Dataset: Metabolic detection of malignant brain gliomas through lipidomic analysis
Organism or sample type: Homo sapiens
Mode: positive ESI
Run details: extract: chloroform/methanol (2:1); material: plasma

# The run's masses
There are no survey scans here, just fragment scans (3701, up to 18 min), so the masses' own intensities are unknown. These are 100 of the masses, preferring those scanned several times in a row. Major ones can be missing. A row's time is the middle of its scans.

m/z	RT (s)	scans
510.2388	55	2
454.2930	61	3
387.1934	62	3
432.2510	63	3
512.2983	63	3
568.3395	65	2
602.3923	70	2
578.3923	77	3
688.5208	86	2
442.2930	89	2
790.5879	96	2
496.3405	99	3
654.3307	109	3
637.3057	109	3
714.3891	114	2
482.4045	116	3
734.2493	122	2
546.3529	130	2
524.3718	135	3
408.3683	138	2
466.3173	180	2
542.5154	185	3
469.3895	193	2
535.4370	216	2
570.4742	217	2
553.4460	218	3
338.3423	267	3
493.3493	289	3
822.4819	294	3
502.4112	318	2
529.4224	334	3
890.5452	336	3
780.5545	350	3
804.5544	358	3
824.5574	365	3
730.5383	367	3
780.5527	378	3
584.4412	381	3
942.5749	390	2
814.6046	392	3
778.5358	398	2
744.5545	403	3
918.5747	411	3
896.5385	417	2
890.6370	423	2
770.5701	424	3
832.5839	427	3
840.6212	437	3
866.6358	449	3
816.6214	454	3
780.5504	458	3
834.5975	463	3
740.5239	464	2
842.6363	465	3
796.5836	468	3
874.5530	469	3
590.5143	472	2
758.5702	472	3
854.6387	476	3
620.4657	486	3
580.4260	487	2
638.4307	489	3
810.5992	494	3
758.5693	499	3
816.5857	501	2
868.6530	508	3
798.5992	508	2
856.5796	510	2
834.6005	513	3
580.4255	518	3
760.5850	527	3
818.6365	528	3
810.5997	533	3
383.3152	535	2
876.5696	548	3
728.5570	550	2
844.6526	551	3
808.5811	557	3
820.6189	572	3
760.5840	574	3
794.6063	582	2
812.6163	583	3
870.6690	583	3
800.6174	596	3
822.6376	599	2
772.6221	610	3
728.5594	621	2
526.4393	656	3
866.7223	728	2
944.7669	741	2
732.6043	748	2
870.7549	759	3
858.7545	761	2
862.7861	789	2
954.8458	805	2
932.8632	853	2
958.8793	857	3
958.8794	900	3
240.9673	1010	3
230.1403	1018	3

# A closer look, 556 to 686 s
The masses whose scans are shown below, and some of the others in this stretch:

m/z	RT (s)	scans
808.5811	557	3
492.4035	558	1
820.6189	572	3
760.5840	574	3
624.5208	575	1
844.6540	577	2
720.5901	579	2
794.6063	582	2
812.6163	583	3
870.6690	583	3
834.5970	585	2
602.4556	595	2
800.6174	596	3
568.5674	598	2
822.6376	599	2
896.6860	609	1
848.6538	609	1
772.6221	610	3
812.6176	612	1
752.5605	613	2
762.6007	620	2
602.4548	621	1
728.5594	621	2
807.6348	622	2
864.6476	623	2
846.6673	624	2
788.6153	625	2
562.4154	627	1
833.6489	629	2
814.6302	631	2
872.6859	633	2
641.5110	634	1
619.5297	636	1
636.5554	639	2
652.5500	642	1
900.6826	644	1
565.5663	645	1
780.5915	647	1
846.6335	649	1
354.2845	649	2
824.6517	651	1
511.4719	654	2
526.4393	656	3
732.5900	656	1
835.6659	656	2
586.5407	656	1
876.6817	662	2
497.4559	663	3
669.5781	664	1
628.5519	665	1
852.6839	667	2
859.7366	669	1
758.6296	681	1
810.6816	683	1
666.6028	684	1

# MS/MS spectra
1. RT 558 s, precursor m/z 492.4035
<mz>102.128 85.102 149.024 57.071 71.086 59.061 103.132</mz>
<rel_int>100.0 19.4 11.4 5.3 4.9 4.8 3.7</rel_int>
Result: Ion formula probably C30H54NO4+. Confidence 0.81.
Annotated peaks:
57.071 C4H9+
71.086 C5H11+
85.102 C6H13+
149.024 C8H5O3+

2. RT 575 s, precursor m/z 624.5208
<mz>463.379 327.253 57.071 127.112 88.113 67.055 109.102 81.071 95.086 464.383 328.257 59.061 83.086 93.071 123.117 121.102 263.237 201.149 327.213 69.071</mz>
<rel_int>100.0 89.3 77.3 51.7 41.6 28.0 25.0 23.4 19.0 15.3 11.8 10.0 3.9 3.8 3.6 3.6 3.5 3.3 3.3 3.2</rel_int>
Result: Ion formula C37H70NO6+; adduct and structure open. Confidence 0.99. Class: Glycerolipids.
Annotated peaks:
57.071 C4H9+
67.055 C5H7+
81.071 C6H9+
95.086 C7H11+
109.102 C8H13+
127.112 C8H15O+
327.253 C19H35O4+
463.379 C29H51O4+

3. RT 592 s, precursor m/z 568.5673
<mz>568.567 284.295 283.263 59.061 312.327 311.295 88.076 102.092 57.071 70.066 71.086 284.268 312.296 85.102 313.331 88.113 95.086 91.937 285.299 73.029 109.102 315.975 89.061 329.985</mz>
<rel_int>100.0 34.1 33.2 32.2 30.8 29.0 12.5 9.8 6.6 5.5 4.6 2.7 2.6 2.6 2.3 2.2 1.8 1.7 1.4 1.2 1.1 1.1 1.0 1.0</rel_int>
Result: Ion formula C36H74NO3+; adduct and structure open. Confidence 0.99.
Annotated peaks:
57.071 C4H9+
71.086 C5H11+
85.102 C6H13+
95.086 C7H11+
283.263 C18H35O2+
284.295 C18H38NO+
311.295 C20H39O2+
312.327 C20H42NO+
568.567 precursor

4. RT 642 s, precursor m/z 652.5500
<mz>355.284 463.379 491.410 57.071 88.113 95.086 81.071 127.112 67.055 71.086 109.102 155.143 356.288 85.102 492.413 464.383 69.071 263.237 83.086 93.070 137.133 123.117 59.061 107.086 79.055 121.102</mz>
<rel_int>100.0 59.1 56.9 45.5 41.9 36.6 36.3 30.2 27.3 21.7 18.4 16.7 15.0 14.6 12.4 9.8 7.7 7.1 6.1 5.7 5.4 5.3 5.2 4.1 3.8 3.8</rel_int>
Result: Ion formula C39H74NO6+; adduct and structure open. Confidence 0.99. Class: Glycerolipids.
Annotated peaks:
57.071 C4H9+
67.055 C5H7+
69.071 C5H9+
71.086 C5H11+
81.071 C6H9+
83.086 C6H11+
85.102 C6H13+
93.070 C7H9+
95.086 C7H11+
107.086 C8H11+
109.102 C8H13+
123.117 C9H15+
127.112 C8H15O+
137.133 C10H17+
155.143 C10H19O+
263.237 C18H31O+
355.284 C21H39O4+
463.379 C29H51O4+
491.410 C31H55O4+

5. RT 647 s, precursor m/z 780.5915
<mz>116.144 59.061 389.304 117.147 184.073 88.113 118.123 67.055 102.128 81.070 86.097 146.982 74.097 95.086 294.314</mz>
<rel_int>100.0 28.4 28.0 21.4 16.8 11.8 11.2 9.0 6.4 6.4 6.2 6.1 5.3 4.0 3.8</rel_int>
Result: Ion formula C45H83NO7P+; adduct and structure open. Confidence 0.93. Class: Glycerophospholipids.
Annotated peaks:
67.055 C5H7+
74.097 C4H12N+
81.070 C6H9+
86.097 C5H12N+
88.113 C5H14N+
102.128 C6H16N+
116.144 C7H18N+
118.123 C6H16NO+
184.073 C5H15NO4P+
389.304 C25H41O3+

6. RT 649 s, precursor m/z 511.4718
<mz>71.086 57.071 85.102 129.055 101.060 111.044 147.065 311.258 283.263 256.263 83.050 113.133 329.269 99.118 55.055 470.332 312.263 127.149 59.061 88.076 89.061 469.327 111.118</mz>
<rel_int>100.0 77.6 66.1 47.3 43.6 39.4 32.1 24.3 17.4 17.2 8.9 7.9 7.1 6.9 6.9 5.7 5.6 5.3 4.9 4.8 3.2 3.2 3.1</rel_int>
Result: Ion formula C32H63O4+; adduct and structure open. Confidence 0.99. Class: Fatty Acyls.
Annotated peaks:
55.055 C4H7+
57.071 C4H9+
71.086 C5H11+
83.050 C5H7O+
85.102 C6H13+
99.118 C7H15+
101.060 C5H9O2+
111.044 C6H7O2+
113.133 C8H17+
127.149 C9H19+
129.055 C6H9O3+
147.065 C6H11O4+
283.263 C18H35O2+
311.258 C19H35O3+
329.269 C19H37O4+

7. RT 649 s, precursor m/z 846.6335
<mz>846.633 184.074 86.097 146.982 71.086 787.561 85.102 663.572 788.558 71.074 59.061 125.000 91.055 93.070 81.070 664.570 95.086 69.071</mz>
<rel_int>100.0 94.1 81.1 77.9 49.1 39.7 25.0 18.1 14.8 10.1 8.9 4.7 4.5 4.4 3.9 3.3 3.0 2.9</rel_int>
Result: Ion formula C48H90NNaO7P+; adduct and structure open. Confidence 0.93. Class: Glycerophospholipids. This ion alone may not settle the call.
Annotated peaks:
71.086 C5H11+
81.070 C6H9+
85.102 C6H13+
86.097 C5H12N+
91.055 C7H7+
93.070 C7H9+
146.982 C2H5NaO4P+
787.561 C45H81NaO7P+
788.558 C44H80NNaO7P+
846.633 precursor

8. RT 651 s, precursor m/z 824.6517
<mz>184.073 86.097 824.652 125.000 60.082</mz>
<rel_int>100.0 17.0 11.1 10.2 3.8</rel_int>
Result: [M+H]+ of PC O-40:4, C48H90NO7P (rule-based lipid annotation).
Annotated peaks:
86.097 C5H12N+
125.000 C2H6O4P+
184.073 C5H15NO4P+
824.652 precursor

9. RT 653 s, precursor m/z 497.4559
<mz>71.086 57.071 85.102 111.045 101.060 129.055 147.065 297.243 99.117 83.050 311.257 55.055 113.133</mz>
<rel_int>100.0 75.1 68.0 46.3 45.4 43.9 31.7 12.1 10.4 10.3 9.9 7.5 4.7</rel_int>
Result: Ion formula C31H61O4+; adduct and structure open. Confidence 0.99. Class: Fatty Acyls.
Annotated peaks:
55.055 C4H7+
57.071 C4H9+
71.086 C5H11+
83.050 C5H7O+
85.102 C6H13+
99.117 C7H15+
101.060 C5H9O2+
111.045 C6H7O2+
113.133 C8H17+
129.055 C6H9O3+
147.065 C6H11O4+
297.243 C18H33O3+

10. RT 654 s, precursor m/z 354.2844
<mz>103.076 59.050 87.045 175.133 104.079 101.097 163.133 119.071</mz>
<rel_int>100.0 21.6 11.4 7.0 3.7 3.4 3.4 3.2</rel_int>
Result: C17H40NO6+; most likely C17H36O6 as [M+NH4]+. No structure assigned. Confidence 0.95. Class: Organooxygen compounds.
Possible structures for C17H36O6 [M+NH4]+ (probability):
CCCCOCCOCCOCOCCOCCOCCCC (42%)
something else (58%)
Annotated peaks:
59.050 C3H7O+
87.045 C4H7O2+
103.076 C5H11O2+
175.133 C9H19O3+

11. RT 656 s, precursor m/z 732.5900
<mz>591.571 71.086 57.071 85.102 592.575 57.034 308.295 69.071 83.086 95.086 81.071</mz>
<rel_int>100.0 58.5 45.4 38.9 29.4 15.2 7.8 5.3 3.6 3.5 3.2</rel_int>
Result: Ion formula C41H83NO7P+; adduct and structure open. Confidence 0.98. Class: Glycerophospholipids.
Annotated peaks:
57.034 C3H5O+
57.071 C4H9+
69.071 C5H9+
71.086 C5H11+
85.102 C6H13+
308.295 C20H38NO+
591.571 C39H75O3+

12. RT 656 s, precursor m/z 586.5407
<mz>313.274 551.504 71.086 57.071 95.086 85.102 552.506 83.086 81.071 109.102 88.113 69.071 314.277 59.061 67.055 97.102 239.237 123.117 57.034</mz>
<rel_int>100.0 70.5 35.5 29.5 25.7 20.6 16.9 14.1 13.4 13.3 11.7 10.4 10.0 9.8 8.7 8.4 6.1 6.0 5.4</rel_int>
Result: Ion formula C35H72NO5+; adduct and structure open. Confidence 1.00. Class: Glycerolipids.
Annotated peaks:
57.034 C3H5O+
57.071 C4H9+
67.055 C5H7+
69.071 C5H9+
71.086 C5H11+
81.071 C6H9+
83.086 C6H11+
85.102 C6H13+
95.086 C7H11+
97.102 C7H13+
109.102 C8H13+
123.117 C9H15+
239.237 C16H31O+
313.274 C19H37O3+
551.504 C35H67O4+

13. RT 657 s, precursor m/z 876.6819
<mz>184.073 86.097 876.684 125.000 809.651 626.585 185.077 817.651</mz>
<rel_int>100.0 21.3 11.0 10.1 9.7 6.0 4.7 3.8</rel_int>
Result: [M+H]+ of PC O-44:6, C52H94NO7P. Confidence 0.97.
Annotated peaks:
86.097 C5H12N+
125.000 C2H6O4P+
184.073 C5H15NO4P+
876.684 precursor

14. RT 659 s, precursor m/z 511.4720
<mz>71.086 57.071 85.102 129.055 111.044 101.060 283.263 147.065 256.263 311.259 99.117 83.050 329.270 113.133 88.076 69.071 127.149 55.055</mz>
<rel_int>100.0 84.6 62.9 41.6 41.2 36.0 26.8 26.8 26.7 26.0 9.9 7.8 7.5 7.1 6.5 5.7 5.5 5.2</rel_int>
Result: Ion formula C32H63O4+; adduct and structure open. Confidence 0.99. Class: Fatty Acyls.
Annotated peaks:
55.055 C4H7+
57.071 C4H9+
69.071 C5H9+
71.086 C5H11+
83.050 C5H7O+
85.102 C6H13+
99.117 C7H15+
101.060 C5H9O2+
111.044 C6H7O2+
113.133 C8H17+
127.149 C9H19+
129.055 C6H9O3+
147.065 C6H11O4+
283.263 C18H35O2+
311.259 C19H35O3+
329.270 C19H37O4+

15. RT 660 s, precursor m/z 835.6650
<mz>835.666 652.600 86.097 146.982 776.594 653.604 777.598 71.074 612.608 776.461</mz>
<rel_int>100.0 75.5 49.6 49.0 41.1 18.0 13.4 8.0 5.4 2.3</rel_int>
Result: [M+Na]+ of SM 42:2;O2, C47H93N2O6P. Confidence 0.93.
Annotated peaks:
86.097 C5H12N+
146.982 C2H5NaO4P+
776.594 C44H84NNaO6P+
835.666 precursor

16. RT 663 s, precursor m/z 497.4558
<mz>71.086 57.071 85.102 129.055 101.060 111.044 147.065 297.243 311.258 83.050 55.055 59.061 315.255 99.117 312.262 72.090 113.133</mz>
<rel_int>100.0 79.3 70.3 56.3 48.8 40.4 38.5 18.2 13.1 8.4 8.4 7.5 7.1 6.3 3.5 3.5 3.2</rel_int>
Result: Ion formula C31H61O4+; adduct and structure open. Confidence 0.99. Class: Fatty Acyls.
Annotated peaks:
55.055 C4H7+
57.071 C4H9+
71.086 C5H11+
83.050 C5H7O+
85.102 C6H13+
99.117 C7H15+
101.060 C5H9O2+
111.044 C6H7O2+
129.055 C6H9O3+
147.065 C6H11O4+
297.243 C18H33O3+
311.258 C19H35O3+
315.255 C18H35O4+

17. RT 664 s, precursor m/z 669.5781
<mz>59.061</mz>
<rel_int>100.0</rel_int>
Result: Ion formula C39H77N2O6+; adduct and structure open. This ion alone may not settle the call. Confidence 0.94.
Annotated peaks:
59.061 C2H7N2+

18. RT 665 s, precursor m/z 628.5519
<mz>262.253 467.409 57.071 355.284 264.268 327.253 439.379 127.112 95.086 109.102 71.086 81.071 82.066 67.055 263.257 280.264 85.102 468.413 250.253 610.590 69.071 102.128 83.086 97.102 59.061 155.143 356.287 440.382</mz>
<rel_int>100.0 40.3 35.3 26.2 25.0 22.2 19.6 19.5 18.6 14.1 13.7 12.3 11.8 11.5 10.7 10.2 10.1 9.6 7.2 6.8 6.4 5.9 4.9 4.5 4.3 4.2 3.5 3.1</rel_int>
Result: Ion formula C37H74NO6+; adduct and structure open. Confidence 0.99. Class: Glycerolipids.
Annotated peaks:
57.071 C4H9+
67.055 C5H7+
69.071 C5H9+
71.086 C5H11+
81.071 C6H9+
83.086 C6H11+
85.102 C6H13+
95.086 C7H11+
97.102 C7H13+
109.102 C8H13+
127.112 C8H15O+
155.143 C10H19O+
250.253 C17H32N+
262.253 C18H32N+
264.268 C18H34N+
280.264 C18H34NO+
327.253 C19H35O4+
355.284 C21H39O4+
439.379 C27H51O4+
467.409 C29H55O4+

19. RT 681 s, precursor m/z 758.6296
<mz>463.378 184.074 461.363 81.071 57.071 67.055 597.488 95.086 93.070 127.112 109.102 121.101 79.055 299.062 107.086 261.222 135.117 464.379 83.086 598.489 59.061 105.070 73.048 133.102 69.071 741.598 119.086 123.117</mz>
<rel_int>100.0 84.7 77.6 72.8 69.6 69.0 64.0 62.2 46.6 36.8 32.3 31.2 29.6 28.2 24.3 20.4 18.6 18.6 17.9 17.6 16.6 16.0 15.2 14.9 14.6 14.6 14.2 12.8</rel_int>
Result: Formula only (level 4): ion C47H84NO6+; adduct uncertain.
Annotated peaks:
57.071 C4H9+
67.055 C5H7+
69.071 C5H9+
79.055 C6H7+
81.071 C6H9+
83.086 C6H11+
93.070 C7H9+
95.086 C7H11+
105.070 C8H9+
107.086 C8H11+
109.102 C8H13+
119.086 C9H11+
121.101 C9H13+
123.117 C9H15+
127.112 C8H15O+
133.102 C10H13+
135.117 C10H15+
261.222 C18H29O+
461.363 C29H49O4+
463.378 C29H51O4+
597.488 C39H65O4+

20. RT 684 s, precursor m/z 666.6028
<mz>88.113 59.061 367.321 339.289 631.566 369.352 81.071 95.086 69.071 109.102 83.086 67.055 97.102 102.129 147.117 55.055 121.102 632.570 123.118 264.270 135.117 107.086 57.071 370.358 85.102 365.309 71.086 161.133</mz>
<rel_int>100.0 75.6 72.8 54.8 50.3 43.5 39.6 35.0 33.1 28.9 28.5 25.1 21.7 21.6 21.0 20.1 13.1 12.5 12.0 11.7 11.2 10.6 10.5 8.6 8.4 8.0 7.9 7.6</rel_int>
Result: Ion formula C41H80NO5+; adduct and structure open. Confidence 1.00. Class: Glycerolipids.
Annotated peaks:
55.055 C4H7+
57.071 C4H9+
67.055 C5H7+
69.071 C5H9+
71.086 C5H11+
81.071 C6H9+
83.086 C6H11+
85.102 C6H13+
95.086 C7H11+
97.102 C7H13+
107.086 C8H11+
109.102 C8H13+
121.102 C9H13+
123.118 C9H15+
135.117 C10H15+
147.117 C11H15+
161.133 C12H17+
264.270 C18H34N+
339.289 C21H39O3+
367.321 C23H43O3+
631.566 C41H75O4+

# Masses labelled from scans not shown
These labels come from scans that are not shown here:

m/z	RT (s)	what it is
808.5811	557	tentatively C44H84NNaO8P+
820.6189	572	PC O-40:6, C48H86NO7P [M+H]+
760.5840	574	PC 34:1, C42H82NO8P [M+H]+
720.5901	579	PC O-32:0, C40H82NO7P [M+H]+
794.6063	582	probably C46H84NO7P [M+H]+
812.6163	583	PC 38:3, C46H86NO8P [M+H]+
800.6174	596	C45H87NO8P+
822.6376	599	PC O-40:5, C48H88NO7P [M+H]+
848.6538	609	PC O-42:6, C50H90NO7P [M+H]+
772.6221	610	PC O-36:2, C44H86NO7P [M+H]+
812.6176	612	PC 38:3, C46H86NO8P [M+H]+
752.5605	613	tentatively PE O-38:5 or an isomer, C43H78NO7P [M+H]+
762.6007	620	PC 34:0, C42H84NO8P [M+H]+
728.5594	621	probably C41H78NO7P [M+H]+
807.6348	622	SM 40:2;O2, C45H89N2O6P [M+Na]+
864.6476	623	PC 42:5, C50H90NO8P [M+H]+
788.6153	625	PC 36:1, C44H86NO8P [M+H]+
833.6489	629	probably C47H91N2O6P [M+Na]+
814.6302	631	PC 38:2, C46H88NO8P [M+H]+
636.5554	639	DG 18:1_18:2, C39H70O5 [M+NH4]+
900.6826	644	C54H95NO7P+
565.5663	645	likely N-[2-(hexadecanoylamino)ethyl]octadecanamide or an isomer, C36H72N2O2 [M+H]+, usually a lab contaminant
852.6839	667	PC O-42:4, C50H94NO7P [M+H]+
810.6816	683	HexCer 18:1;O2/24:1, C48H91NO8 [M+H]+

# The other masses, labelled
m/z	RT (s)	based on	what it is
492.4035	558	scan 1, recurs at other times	tentatively C30H54NO4+ (perhaps background, or a peak's tail)
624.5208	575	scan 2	C37H70NO6+
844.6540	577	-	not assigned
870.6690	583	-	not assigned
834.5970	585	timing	probably [M+Na]+ of the molecule that gives 812.6163 (PC 38:3)
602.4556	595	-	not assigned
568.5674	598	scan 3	C36H74NO3+
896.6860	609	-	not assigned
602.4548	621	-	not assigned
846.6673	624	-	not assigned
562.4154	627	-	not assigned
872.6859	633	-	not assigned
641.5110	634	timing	probably [M+Na]+ of the molecule that gives 636.5554 (DG 18:1_18:2)
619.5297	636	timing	probably [M+H]+ of the molecule that gives 636.5554 (DG 18:1_18:2)
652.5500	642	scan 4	C39H74NO6+
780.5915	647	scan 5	C45H83NO7P+
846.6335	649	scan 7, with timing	probably [M+Na]+ of the molecule that gives 824.6517 (PC O-40:4)
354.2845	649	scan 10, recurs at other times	probably C17H36O6 [M+NH4]+ (perhaps background, or a peak's tail)
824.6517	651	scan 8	PC O-40:4, C48H90NO7P [M+H]+
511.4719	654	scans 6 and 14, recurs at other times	C32H63O4+ (perhaps background, or a peak's tail)
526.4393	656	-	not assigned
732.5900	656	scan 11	C41H83NO7P+
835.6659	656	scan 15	SM 42:2;O2, C47H93N2O6P [M+Na]+
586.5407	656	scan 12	C35H72NO5+
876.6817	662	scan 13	PC O-44:6, C52H94NO7P [M+H]+
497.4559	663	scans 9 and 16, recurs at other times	C31H61O4+ (perhaps background, or a peak's tail)
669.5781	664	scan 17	probably C39H77N2O6+
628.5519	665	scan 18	C37H74NO6+
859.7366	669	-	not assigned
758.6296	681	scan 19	C47H84NO6+
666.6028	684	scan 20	C41H80NO5+

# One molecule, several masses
- At 583 s, 2 masses probably come from one molecule, PC 38:3 (C46H86NO8P): 812.6163 [M+H]+ and 834.5970 [M+Na]+.
- At 639 s, 3 masses probably come from one molecule, DG 18:1_18:2 (C39H70O5): 636.5554 [M+NH4]+, 619.5297 [M+H]+ and 641.5110 [M+Na]+.
- At 651 s, 2 masses probably come from one molecule, PC O-40:4 (C48H90NO7P): 824.6517 [M+H]+ and 846.6335 [M+Na]+.